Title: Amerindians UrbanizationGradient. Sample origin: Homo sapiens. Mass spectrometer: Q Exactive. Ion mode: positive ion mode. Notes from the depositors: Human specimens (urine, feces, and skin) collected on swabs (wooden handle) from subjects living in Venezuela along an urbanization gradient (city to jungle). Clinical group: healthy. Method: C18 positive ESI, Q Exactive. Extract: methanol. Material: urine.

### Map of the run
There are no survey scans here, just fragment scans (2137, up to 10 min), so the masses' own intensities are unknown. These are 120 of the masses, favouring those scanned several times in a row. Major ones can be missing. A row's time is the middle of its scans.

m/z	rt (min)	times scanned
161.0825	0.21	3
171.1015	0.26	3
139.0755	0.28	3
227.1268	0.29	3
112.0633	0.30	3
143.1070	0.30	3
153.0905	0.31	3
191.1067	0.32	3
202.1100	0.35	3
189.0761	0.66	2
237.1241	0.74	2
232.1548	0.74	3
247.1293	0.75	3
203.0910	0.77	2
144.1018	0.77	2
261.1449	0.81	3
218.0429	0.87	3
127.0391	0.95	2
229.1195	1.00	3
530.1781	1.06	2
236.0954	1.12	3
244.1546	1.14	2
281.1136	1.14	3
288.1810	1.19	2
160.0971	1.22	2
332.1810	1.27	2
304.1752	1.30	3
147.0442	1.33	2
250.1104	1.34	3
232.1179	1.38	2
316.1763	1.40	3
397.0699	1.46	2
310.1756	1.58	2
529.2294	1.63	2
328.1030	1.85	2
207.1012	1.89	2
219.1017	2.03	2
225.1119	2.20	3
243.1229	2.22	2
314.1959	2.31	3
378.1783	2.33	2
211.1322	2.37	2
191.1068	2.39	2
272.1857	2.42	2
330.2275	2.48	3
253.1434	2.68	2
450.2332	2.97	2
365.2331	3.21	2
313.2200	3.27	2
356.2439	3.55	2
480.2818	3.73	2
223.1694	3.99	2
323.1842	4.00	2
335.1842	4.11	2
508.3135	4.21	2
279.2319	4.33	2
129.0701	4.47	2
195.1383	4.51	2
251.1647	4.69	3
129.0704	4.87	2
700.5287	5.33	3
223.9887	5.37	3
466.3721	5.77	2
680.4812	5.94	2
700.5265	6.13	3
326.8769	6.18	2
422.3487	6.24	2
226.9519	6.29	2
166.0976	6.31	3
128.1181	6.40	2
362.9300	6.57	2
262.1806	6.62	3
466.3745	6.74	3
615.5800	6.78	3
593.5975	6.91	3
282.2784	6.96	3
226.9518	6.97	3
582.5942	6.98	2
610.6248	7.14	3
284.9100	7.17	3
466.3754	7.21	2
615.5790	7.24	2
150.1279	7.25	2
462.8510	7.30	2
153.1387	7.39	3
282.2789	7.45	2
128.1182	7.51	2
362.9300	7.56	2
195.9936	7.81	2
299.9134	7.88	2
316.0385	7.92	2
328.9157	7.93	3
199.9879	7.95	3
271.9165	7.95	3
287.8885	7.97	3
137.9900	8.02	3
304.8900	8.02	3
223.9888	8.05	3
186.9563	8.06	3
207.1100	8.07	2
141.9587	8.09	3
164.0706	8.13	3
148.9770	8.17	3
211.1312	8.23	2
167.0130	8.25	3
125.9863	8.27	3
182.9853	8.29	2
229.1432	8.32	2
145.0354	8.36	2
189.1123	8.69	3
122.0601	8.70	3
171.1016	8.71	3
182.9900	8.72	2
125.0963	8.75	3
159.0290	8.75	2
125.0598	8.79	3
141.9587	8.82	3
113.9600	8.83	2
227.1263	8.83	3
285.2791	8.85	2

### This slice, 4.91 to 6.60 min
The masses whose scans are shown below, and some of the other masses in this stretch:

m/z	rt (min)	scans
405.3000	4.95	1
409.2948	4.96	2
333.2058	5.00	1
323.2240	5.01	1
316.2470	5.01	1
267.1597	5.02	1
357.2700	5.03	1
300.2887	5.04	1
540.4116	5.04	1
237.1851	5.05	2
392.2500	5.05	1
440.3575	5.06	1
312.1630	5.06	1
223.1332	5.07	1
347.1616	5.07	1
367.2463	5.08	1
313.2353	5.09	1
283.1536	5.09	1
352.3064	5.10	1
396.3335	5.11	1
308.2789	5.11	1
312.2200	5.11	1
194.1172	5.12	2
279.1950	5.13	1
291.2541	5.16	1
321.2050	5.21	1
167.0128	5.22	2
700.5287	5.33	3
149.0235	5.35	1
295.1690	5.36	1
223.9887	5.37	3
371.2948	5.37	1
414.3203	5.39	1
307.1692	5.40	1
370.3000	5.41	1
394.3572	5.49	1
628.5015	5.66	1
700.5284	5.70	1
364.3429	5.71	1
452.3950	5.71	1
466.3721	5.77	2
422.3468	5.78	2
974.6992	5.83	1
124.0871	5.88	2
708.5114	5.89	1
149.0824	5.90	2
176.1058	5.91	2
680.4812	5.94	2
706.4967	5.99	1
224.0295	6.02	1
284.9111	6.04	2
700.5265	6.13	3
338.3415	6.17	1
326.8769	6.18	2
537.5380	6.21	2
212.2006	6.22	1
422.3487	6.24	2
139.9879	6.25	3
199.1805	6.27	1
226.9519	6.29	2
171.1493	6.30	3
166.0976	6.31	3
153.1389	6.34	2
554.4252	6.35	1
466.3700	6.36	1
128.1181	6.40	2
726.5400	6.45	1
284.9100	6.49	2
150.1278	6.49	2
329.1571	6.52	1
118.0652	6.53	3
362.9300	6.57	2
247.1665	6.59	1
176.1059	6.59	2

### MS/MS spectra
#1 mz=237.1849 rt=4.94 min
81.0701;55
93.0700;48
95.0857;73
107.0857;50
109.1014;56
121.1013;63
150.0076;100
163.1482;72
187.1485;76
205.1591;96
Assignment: Likely formula C15H24O2 ([M+H]+, ion C15H25O2+). Estimated probability 0.80.
Peak formulas, by exact mass:
  m/z 81.0701 C6H9+
  m/z 93.0700 C7H9+
  m/z 95.0857 C7H11+
  m/z 107.0857 C8H11+
  m/z 109.1014 C8H13+
  m/z 121.1013 C9H13+
  m/z 163.1482 C12H19+
  m/z 187.1485 C14H19+
  m/z 205.1591 C14H21O+

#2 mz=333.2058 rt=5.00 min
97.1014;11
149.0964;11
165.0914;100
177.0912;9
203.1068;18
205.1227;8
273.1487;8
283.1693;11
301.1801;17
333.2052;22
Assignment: Likely formula C20H28O4 ([M+H]+, ion C20H29O4+). Estimated probability 0.96.
Peak formulas, by exact mass:
  m/z 97.1014 C7H13+
  m/z 149.0964 C10H13O+
  m/z 165.0914 C10H13O2+
  m/z 177.0912 C11H13O2+
  m/z 203.1068 C13H15O2+
  m/z 205.1227 C13H17O2+
  m/z 273.1487 C17H21O3+
  m/z 283.1693 C19H23O2+
  m/z 301.1801 C19H25O3+
  m/z 333.2052 C20H29O4+ precursor

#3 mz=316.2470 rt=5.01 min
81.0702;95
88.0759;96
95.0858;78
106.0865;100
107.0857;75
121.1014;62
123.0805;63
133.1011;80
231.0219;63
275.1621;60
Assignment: Ion formula probably C17H34NO4+. A better scan would help confirm this. Estimated probability 0.86.
Peak formulas, by exact mass:
  m/z 81.0702 C6H9+
  m/z 95.0858 C7H11+
  m/z 107.0857 C8H11+
  m/z 121.1014 C9H13+
  m/z 123.0805 C8H11O+
  m/z 133.1011 C10H13+

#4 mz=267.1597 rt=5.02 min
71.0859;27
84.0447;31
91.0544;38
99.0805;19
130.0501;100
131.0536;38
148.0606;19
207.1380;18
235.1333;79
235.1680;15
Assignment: Likely formula C15H22O4 ([M+H]+, ion C15H23O4+). Estimated probability 0.82.
Peak formulas, by exact mass:
  m/z 71.0859 C5H11+
  m/z 91.0544 C7H7+
  m/z 99.0805 C6H11O+
  m/z 207.1380 C13H19O2+
  m/z 235.1333 C14H19O3+

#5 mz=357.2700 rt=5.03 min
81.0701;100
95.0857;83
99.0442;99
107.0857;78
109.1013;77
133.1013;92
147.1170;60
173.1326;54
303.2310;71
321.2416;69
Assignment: Low-mass fragments fit 147.1170 C11H15+, 133.1013 C10H13+, 109.1013 C8H13+, 107.0857 C8H11+, 95.0857 C7H11+, 81.0701 C6H9+. No confident formula. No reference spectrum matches.

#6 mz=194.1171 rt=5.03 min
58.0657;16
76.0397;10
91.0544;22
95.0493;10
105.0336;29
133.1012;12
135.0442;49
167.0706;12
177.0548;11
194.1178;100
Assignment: Ion formula probably C11H16NO2+. Estimated probability 0.57.
Peak formulas, by exact mass:
  m/z 58.0657 C3H8N+
  m/z 76.0397 C2H6NO2+
  m/z 91.0544 C7H7+
  m/z 95.0493 C6H7O+
  m/z 105.0336 C7H5O+
  m/z 133.1012 C10H13+
  m/z 135.0442 C8H7O2+
  m/z 194.1178 C11H16NO2+ precursor

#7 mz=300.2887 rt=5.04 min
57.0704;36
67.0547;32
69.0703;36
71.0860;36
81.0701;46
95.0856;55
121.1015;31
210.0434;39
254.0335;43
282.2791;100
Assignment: Ion formula probably C18H38NO2+. Estimated probability 0.84.
Peak formulas, by exact mass:
  m/z 57.0704 C4H9+
  m/z 67.0547 C5H7+
  m/z 69.0703 C5H9+
  m/z 71.0860 C5H11+
  m/z 81.0701 C6H9+
  m/z 95.0856 C7H11+
  m/z 121.1015 C9H13+
  m/z 282.2791 C18H36NO+

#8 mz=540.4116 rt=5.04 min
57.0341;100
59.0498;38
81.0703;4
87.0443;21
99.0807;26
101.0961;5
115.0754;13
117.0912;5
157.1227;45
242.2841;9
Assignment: Likely formula C27H54O9 ([M+NH4]+, ion C27H58NO9+). Estimated probability 0.87. Likely class: Organooxygen compounds.
Possible structures for C27H54O9 [M+NH4]+ (probability):
  C=CCOCC(C)OCC(C)OCC(C)OCC(C)OCC(C)OCC(C)OCC(C)OCC(C)O (in silico), p=0.19
  C=CCOC(C)COC(C)COC(C)COC(C)COC(C)COC(C)COC(C)COC(C)CO (in silico), p=0.03
  other, p=0.78
Peak formulas, by exact mass:
  m/z 57.0341 C3H5O+
  m/z 59.0498 C3H7O+
  m/z 81.0703 C6H9+
  m/z 87.0443 C4H7O2+
  m/z 99.0807 C6H11O+
  m/z 101.0961 C6H13O+
  m/z 115.0754 C6H11O2+
  m/z 117.0912 C6H13O2+
  m/z 157.1227 C9H17O2+
  m/z 242.2841 C16H36N+

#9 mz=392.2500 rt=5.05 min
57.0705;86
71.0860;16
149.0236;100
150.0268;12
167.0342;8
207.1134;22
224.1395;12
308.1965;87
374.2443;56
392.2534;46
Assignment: Low-mass fragments fit 71.0860 C5H11+, 57.0705 C4H9+. No confident formula. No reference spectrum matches.

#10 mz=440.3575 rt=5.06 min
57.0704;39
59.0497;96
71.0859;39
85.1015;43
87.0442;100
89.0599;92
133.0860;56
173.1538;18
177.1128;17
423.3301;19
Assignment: Likely formula C22H46O7 ([M+NH4]+, ion C22H50NO7+). Estimated probability 0.99. Likely class: Organooxygen compounds.
Possible structures for C22H46O7 [M+NH4]+ (probability):
  CCCCCCCCCCOCCOCCOCCOCCOCCOCCO, p=0.44
  CC(C)CCCCCCCOCCOCCOCCOCCOCCOCCO, p=0.07
  other, p=0.49
Peak formulas, by exact mass:
  m/z 57.0704 C4H9+
  m/z 59.0497 C3H7O+
  m/z 71.0859 C5H11+
  m/z 85.1015 C6H13+
  m/z 87.0442 C4H7O2+
  m/z 89.0599 C4H9O2+
  m/z 133.0860 C6H13O3+
  m/z 173.1538 C10H21O2+
  m/z 177.1128 C8H17O4+
  m/z 423.3301 C22H47O7+

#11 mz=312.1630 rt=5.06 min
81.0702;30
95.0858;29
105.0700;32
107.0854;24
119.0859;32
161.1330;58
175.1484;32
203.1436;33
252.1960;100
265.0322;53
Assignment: Ion formula probably C16H26NO3S+. Estimated probability 0.57.
Peak formulas, by exact mass:
  m/z 81.0702 C6H9+
  m/z 95.0858 C7H11+
  m/z 105.0700 C8H9+
  m/z 107.0854 C8H11+
  m/z 119.0859 C9H11+
  m/z 161.1330 C12H17+
  m/z 175.1484 C13H19+
  m/z 203.1436 C14H19O+
  m/z 252.1960 C15H26NO2+

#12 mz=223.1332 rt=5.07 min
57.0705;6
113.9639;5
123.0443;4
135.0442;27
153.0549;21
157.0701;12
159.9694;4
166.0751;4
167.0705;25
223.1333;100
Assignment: Ion formula probably C13H19O3+. Estimated probability 0.52.
Peak formulas, by exact mass:
  m/z 57.0705 C4H9+
  m/z 123.0443 C7H7O2+
  m/z 135.0442 C8H7O2+
  m/z 153.0549 C8H9O3+
  m/z 167.0705 C9H11O3+
  m/z 223.1333 C13H19O3+ precursor

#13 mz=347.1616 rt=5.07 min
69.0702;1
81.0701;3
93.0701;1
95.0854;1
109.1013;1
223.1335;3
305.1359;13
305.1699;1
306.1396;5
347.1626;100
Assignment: Low-mass fragments fit 109.1013 C8H13+, 95.0854 C7H11+, 93.0701 C7H9+, 81.0701 C6H9+, 69.0702 C5H9+. No confident formula. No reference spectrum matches.

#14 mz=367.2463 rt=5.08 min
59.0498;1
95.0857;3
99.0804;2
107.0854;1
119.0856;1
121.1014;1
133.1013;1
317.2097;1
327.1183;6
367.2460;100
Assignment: Ion formula probably C21H35O5+. A better scan would help confirm this. Estimated probability 0.73.
Peak formulas, by exact mass:
  m/z 59.0498 C3H7O+
  m/z 95.0857 C7H11+
  m/z 99.0804 C6H11O+
  m/z 107.0854 C8H11+
  m/z 119.0856 C9H11+
  m/z 121.1014 C9H13+
  m/z 133.1013 C10H13+
  m/z 367.2460 C21H35O5+ precursor

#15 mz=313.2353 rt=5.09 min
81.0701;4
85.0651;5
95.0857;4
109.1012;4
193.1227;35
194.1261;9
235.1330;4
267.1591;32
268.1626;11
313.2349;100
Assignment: Ion formula probably C16H34NaO4+. This ion alone may not settle the call.

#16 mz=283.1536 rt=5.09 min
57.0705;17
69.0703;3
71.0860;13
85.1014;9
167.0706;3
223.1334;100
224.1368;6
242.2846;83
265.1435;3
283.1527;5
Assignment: Ion formula probably C15H23O5+. The call may need more than this one scan. Estimated probability 0.56.
Peak formulas, by exact mass:
  m/z 57.0705 C4H9+
  m/z 71.0860 C5H11+
  m/z 85.1014 C6H13+
  m/z 223.1334 C13H19O3+
  m/z 283.1527 C15H23O5+ precursor

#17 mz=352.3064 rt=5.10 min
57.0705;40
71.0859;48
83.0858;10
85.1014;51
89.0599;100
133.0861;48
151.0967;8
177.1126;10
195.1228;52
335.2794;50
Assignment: Likely formula C18H38O5 ([M+NH4]+, ion C18H42NO5+). Estimated probability 0.95. Likely class: Organooxygen compounds.
Possible structures for C18H38O5 [M+NH4]+ (probability):
  2-[2-[2-(2-decoxyethoxy)ethoxy]ethoxy]ethanol, CCCCCCCCCCOCCOCCOCCOCCO, p=0.37
  2-[2-[2-[2-(8-methylnonoxy)ethoxy]ethoxy]ethoxy]ethanol, CC(C)CCCCCCCOCCOCCOCCOCCO, p=0.05
  other, p=0.58
Peak formulas, by exact mass:
  m/z 57.0705 C4H9+
  m/z 71.0859 C5H11+
  m/z 83.0858 C6H11+
  m/z 85.1014 C6H13+
  m/z 151.0967 C6H15O4+
  m/z 195.1228 C8H19O5+
  m/z 335.2794 C18H39O5+

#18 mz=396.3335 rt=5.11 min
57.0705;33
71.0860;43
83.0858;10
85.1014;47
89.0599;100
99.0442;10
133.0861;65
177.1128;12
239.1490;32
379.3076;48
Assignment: [M+NH4]+ of C20H42O6; a weak lead is 2-[2-[2-[2-(2-decoxyethoxy)ethoxy]ethoxy]ethoxy]ethanol, CCCCCCCCCCOCCOCCOCCOCCOCCO or something close to it. Estimated probability 0.52. Likely class: Organooxygen compounds.
Peak formulas, by exact mass:
  m/z 57.0705 C4H9+
  m/z 71.0860 C5H11+
  m/z 83.0858 C6H11+
  m/z 85.1014 C6H13+
  m/z 89.0599 C4H9O2+
  m/z 99.0442 C5H7O2+
  m/z 133.0861 C6H13O3+
  m/z 177.1128 C8H17O4+
  m/z 239.1490 C10H23O6+
  m/z 379.3076 C20H43O6+

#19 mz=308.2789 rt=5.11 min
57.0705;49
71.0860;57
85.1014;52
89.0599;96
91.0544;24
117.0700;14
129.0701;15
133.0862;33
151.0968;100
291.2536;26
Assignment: [M+NH4]+ of C16H34O4; a weak lead is 2-[2-(2-decoxyethoxy)ethoxy]ethanol, CCCCCCCCCCOCCOCCOCCO or something close to it. Estimated probability 0.51. Likely class: Organooxygen compounds.
Possible structures for C16H34O4 [M+NH4]+ (probability):
  2-[2-(2-decoxyethoxy)ethoxy]ethanol, CCCCCCCCCCOCCOCCOCCO, p=0.32
  2-[2-[2-(7-methylnonoxy)ethoxy]ethoxy]ethanol, CCC(C)CCCCCCOCCOCCOCCO, p=0.06
  2-[2-[2-(8-methylnonoxy)ethoxy]ethoxy]ethanol, CC(C)CCCCCCCOCCOCCOCCO, p=0.05
  2-[2-[2-(3-methylnonoxy)ethoxy]ethoxy]ethanol, CCCCCCC(C)CCOCCOCCOCCO, p=0.04
  2-[2-[2-(2-methylnonoxy)ethoxy]ethoxy]ethanol, CCCCCCCC(C)COCCOCCOCCO, p=0.03
  other, p=0.50
Peak formulas, by exact mass:
  m/z 57.0705 C4H9+
  m/z 71.0860 C5H11+
  m/z 85.1014 C6H13+
  m/z 91.0544 C7H7+
  m/z 151.0968 C6H15O4+
  m/z 291.2536 C16H35O4+

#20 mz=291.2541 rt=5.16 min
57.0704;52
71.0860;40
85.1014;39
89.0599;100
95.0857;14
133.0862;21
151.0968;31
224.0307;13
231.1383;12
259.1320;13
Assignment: [M+H]+ of C16H34O4; a weak lead is 2-[2-(2-decoxyethoxy)ethoxy]ethanol, CCCCCCCCCCOCCOCCOCCO or something close to it. Estimated probability 0.65. Likely class: Organooxygen compounds.
Peak formulas, by exact mass:
  m/z 57.0704 C4H9+
  m/z 71.0860 C5H11+
  m/z 85.1014 C6H13+
  m/z 95.0857 C7H11+
  m/z 151.0968 C6H15O4+

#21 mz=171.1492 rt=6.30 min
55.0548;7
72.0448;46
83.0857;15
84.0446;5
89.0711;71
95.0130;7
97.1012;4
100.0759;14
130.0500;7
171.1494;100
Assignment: [M+H]+ of C9H18N2O; a weak lead is 3-Cyclohexyl-1,1-dimethylurea, CN(C)C(=O)NC1CCCCC1 or something close to it. Estimated probability 0.58.
Possible structures for C9H18N2O [M+H]+ (probability):
  3-Cyclohexyl-1,1-dimethylurea, CN(C)C(=O)NC1CCCCC1, p=0.45
  other, p=0.55
Peak formulas, by exact mass:
  m/z 55.0548 C4H7+
  m/z 72.0448 C3H6NO+
  m/z 83.0857 C6H11+
  m/z 84.0446 C4H6NO+
  m/z 89.0711 C3H9N2O+
  m/z 97.1012 C7H13+
  m/z 100.0759 C5H10NO+

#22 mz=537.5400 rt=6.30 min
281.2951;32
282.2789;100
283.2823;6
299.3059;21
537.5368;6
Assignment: [M+H]+ of C34H68N2O2; probably N-[2-(hexadecanoylamino)ethyl]hexadecanamide, CCCCCCCCCCCCCCCC(=O)NCCNC(=O)CCCCCCCCCCCCCCC or a near isomer. Estimated probability 0.73. Likely class: Fatty Acyls.
Peak formulas, by exact mass:
  m/z 281.2951 C18H37N2+
  m/z 282.2789 C18H36NO+
  m/z 299.3059 C18H39N2O+
  m/z 537.5368 C34H69N2O2+ precursor

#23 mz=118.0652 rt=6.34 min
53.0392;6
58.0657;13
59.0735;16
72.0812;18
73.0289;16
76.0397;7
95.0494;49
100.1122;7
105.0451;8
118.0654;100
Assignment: The ion is C8H8N+.

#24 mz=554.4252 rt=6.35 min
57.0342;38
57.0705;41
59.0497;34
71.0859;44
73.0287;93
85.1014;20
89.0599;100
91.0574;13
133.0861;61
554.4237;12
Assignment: Likely formula C28H56O9 ([M+NH4]+, ion C28H60NO9+). A better scan would help confirm this. Estimated probability 0.89.
Possible structures for C28H56O9 [M+NH4]+ (probability):
  CCCCCCCCCCCCCC(=O)OCCOCCOCCOCCOCCOCCOCCO, p=0.23
  other, p=0.77
Peak formulas, by exact mass:
  m/z 57.0342 C3H5O+
  m/z 57.0705 C4H9+
  m/z 59.0497 C3H7O+
  m/z 71.0859 C5H11+
  m/z 73.0287 C3H5O2+
  m/z 85.1014 C6H13+
  m/z 89.0599 C4H9O2+
  m/z 133.0861 C6H13O3+
  m/z 554.4237 C28H60NO9+ precursor

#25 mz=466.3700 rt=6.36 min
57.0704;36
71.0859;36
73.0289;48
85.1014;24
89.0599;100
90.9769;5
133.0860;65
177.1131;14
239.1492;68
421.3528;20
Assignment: Low-mass fragments fit 89.0599 C4H9O2+, 85.1014 C6H13+, 73.0289 C3H5O2+, 71.0859 C5H11+, 57.0704 C4H9+. No confident formula. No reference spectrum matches.

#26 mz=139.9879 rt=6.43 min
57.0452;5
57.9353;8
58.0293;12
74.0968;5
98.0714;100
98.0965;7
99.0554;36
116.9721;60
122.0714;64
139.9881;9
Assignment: No confident formula. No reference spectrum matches.

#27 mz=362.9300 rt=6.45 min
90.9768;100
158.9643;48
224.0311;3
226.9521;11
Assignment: Likely salt cluster ion. Estimated probability 0.97.

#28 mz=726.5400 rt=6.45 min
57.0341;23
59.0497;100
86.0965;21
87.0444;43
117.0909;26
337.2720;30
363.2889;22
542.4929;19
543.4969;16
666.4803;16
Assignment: Ion formula probably C41H77NO7P+. A better scan would help confirm this. Estimated probability 0.75.
Peak formulas, by exact mass:
  m/z 57.0341 C3H5O+
  m/z 59.0497 C3H7O+
  m/z 86.0965 C5H12N+
  m/z 87.0444 C4H7O2+
  m/z 117.0909 C6H13O2+
  m/z 363.2889 C23H39O3+
  m/z 542.4929 C36H64NO2+

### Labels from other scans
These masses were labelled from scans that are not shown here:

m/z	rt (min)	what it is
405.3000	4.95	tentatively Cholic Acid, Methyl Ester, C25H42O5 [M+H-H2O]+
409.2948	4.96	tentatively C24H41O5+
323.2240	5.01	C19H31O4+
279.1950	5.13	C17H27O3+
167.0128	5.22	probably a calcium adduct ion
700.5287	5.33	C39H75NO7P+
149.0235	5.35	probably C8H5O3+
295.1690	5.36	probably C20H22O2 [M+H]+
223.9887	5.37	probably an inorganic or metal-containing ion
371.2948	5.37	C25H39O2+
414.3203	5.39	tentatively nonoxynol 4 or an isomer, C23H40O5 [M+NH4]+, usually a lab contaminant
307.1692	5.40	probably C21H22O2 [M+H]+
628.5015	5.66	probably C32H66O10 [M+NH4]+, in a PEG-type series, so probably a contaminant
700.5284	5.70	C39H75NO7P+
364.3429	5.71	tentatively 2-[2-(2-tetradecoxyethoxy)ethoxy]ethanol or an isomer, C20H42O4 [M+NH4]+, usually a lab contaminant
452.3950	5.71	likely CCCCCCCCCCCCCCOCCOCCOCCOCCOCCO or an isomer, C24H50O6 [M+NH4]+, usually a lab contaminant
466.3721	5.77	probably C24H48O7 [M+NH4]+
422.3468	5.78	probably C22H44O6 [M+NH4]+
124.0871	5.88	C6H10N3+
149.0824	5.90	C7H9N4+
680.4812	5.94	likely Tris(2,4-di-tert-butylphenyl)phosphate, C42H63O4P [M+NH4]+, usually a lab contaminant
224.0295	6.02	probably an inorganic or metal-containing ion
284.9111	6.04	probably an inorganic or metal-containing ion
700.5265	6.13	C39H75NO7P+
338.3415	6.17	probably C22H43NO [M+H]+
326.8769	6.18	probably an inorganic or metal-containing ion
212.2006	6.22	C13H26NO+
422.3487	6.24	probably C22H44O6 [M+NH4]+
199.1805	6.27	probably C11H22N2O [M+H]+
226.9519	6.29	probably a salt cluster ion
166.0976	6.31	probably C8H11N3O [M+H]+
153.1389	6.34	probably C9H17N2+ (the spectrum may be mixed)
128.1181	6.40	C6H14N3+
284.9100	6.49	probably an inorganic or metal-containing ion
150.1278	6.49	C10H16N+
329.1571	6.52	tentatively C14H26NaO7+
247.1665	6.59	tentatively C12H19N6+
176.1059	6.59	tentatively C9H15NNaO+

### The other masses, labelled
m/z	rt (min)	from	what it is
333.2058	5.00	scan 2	probably C20H28O4 [M+H]+
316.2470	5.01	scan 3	tentatively C17H34NO4+
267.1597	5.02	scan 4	probably C15H22O4 [M+H]+
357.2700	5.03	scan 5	unknown
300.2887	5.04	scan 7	tentatively C18H38NO2+
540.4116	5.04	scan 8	probably C27H54O9 [M+NH4]+
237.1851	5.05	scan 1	probably C15H24O2 [M+H]+
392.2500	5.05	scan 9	unknown
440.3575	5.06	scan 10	probably C22H46O7 [M+NH4]+
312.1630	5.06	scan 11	tentatively C16H26NO3S+
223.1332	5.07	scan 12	tentatively C13H19O3+
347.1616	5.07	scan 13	unknown
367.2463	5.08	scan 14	tentatively C21H35O5+
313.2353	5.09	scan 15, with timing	probably [M+Na]+ of the molecule that gives 291.2541 (tentatively 2-[2-(2-decoxyethoxy)ethoxy]ethanol or an isomer), usually a lab contaminant
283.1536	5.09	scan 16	tentatively C15H23O5+
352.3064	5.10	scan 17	probably C18H38O5 [M+NH4]+
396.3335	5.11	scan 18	tentatively 2-[2-[2-[2-(2-decoxyethoxy)ethoxy]ethoxy]ethoxy]ethanol or an isomer, C20H42O6 [M+NH4]+, usually a lab contaminant
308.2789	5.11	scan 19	tentatively 2-[2-(2-decoxyethoxy)ethoxy]ethanol or an isomer, C16H34O4 [M+NH4]+, usually a lab contaminant
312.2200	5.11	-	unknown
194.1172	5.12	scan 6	tentatively C11H16NO2+
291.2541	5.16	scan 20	tentatively 2-[2-(2-decoxyethoxy)ethoxy]ethanol or an isomer, C16H34O4 [M+H]+, usually a lab contaminant
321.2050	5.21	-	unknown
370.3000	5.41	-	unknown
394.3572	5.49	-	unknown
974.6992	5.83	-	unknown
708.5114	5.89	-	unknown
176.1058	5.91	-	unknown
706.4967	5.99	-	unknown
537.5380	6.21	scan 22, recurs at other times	likely N-[2-(hexadecanoylamino)ethyl]hexadecanamide or an isomer, C34H68N2O2 [M+H]+, usually a lab contaminant (perhaps background, or a peak's tail)
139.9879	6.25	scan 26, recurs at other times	unknown (perhaps background, or a peak's tail)
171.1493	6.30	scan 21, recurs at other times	tentatively 3-Cyclohexyl-1,1-dimethylurea or an isomer, C9H18N2O [M+H]+ (perhaps background, or a peak's tail)
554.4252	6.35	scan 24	probably C28H56O9 [M+NH4]+
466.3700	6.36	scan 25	unknown
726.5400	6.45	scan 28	tentatively C41H77NO7P+
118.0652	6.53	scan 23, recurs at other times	probably C8H8N+ (perhaps background, or a peak's tail)
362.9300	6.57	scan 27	probably a salt cluster ion

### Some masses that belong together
- At 5.16 min, 2 masses probably come from one molecule, tentatively 2-[2-(2-decoxyethoxy)ethoxy]ethanol or an isomer (C16H34O4), usually a lab contaminant: 291.2541 [M+H]+ and 313.2353 [M+Na]+.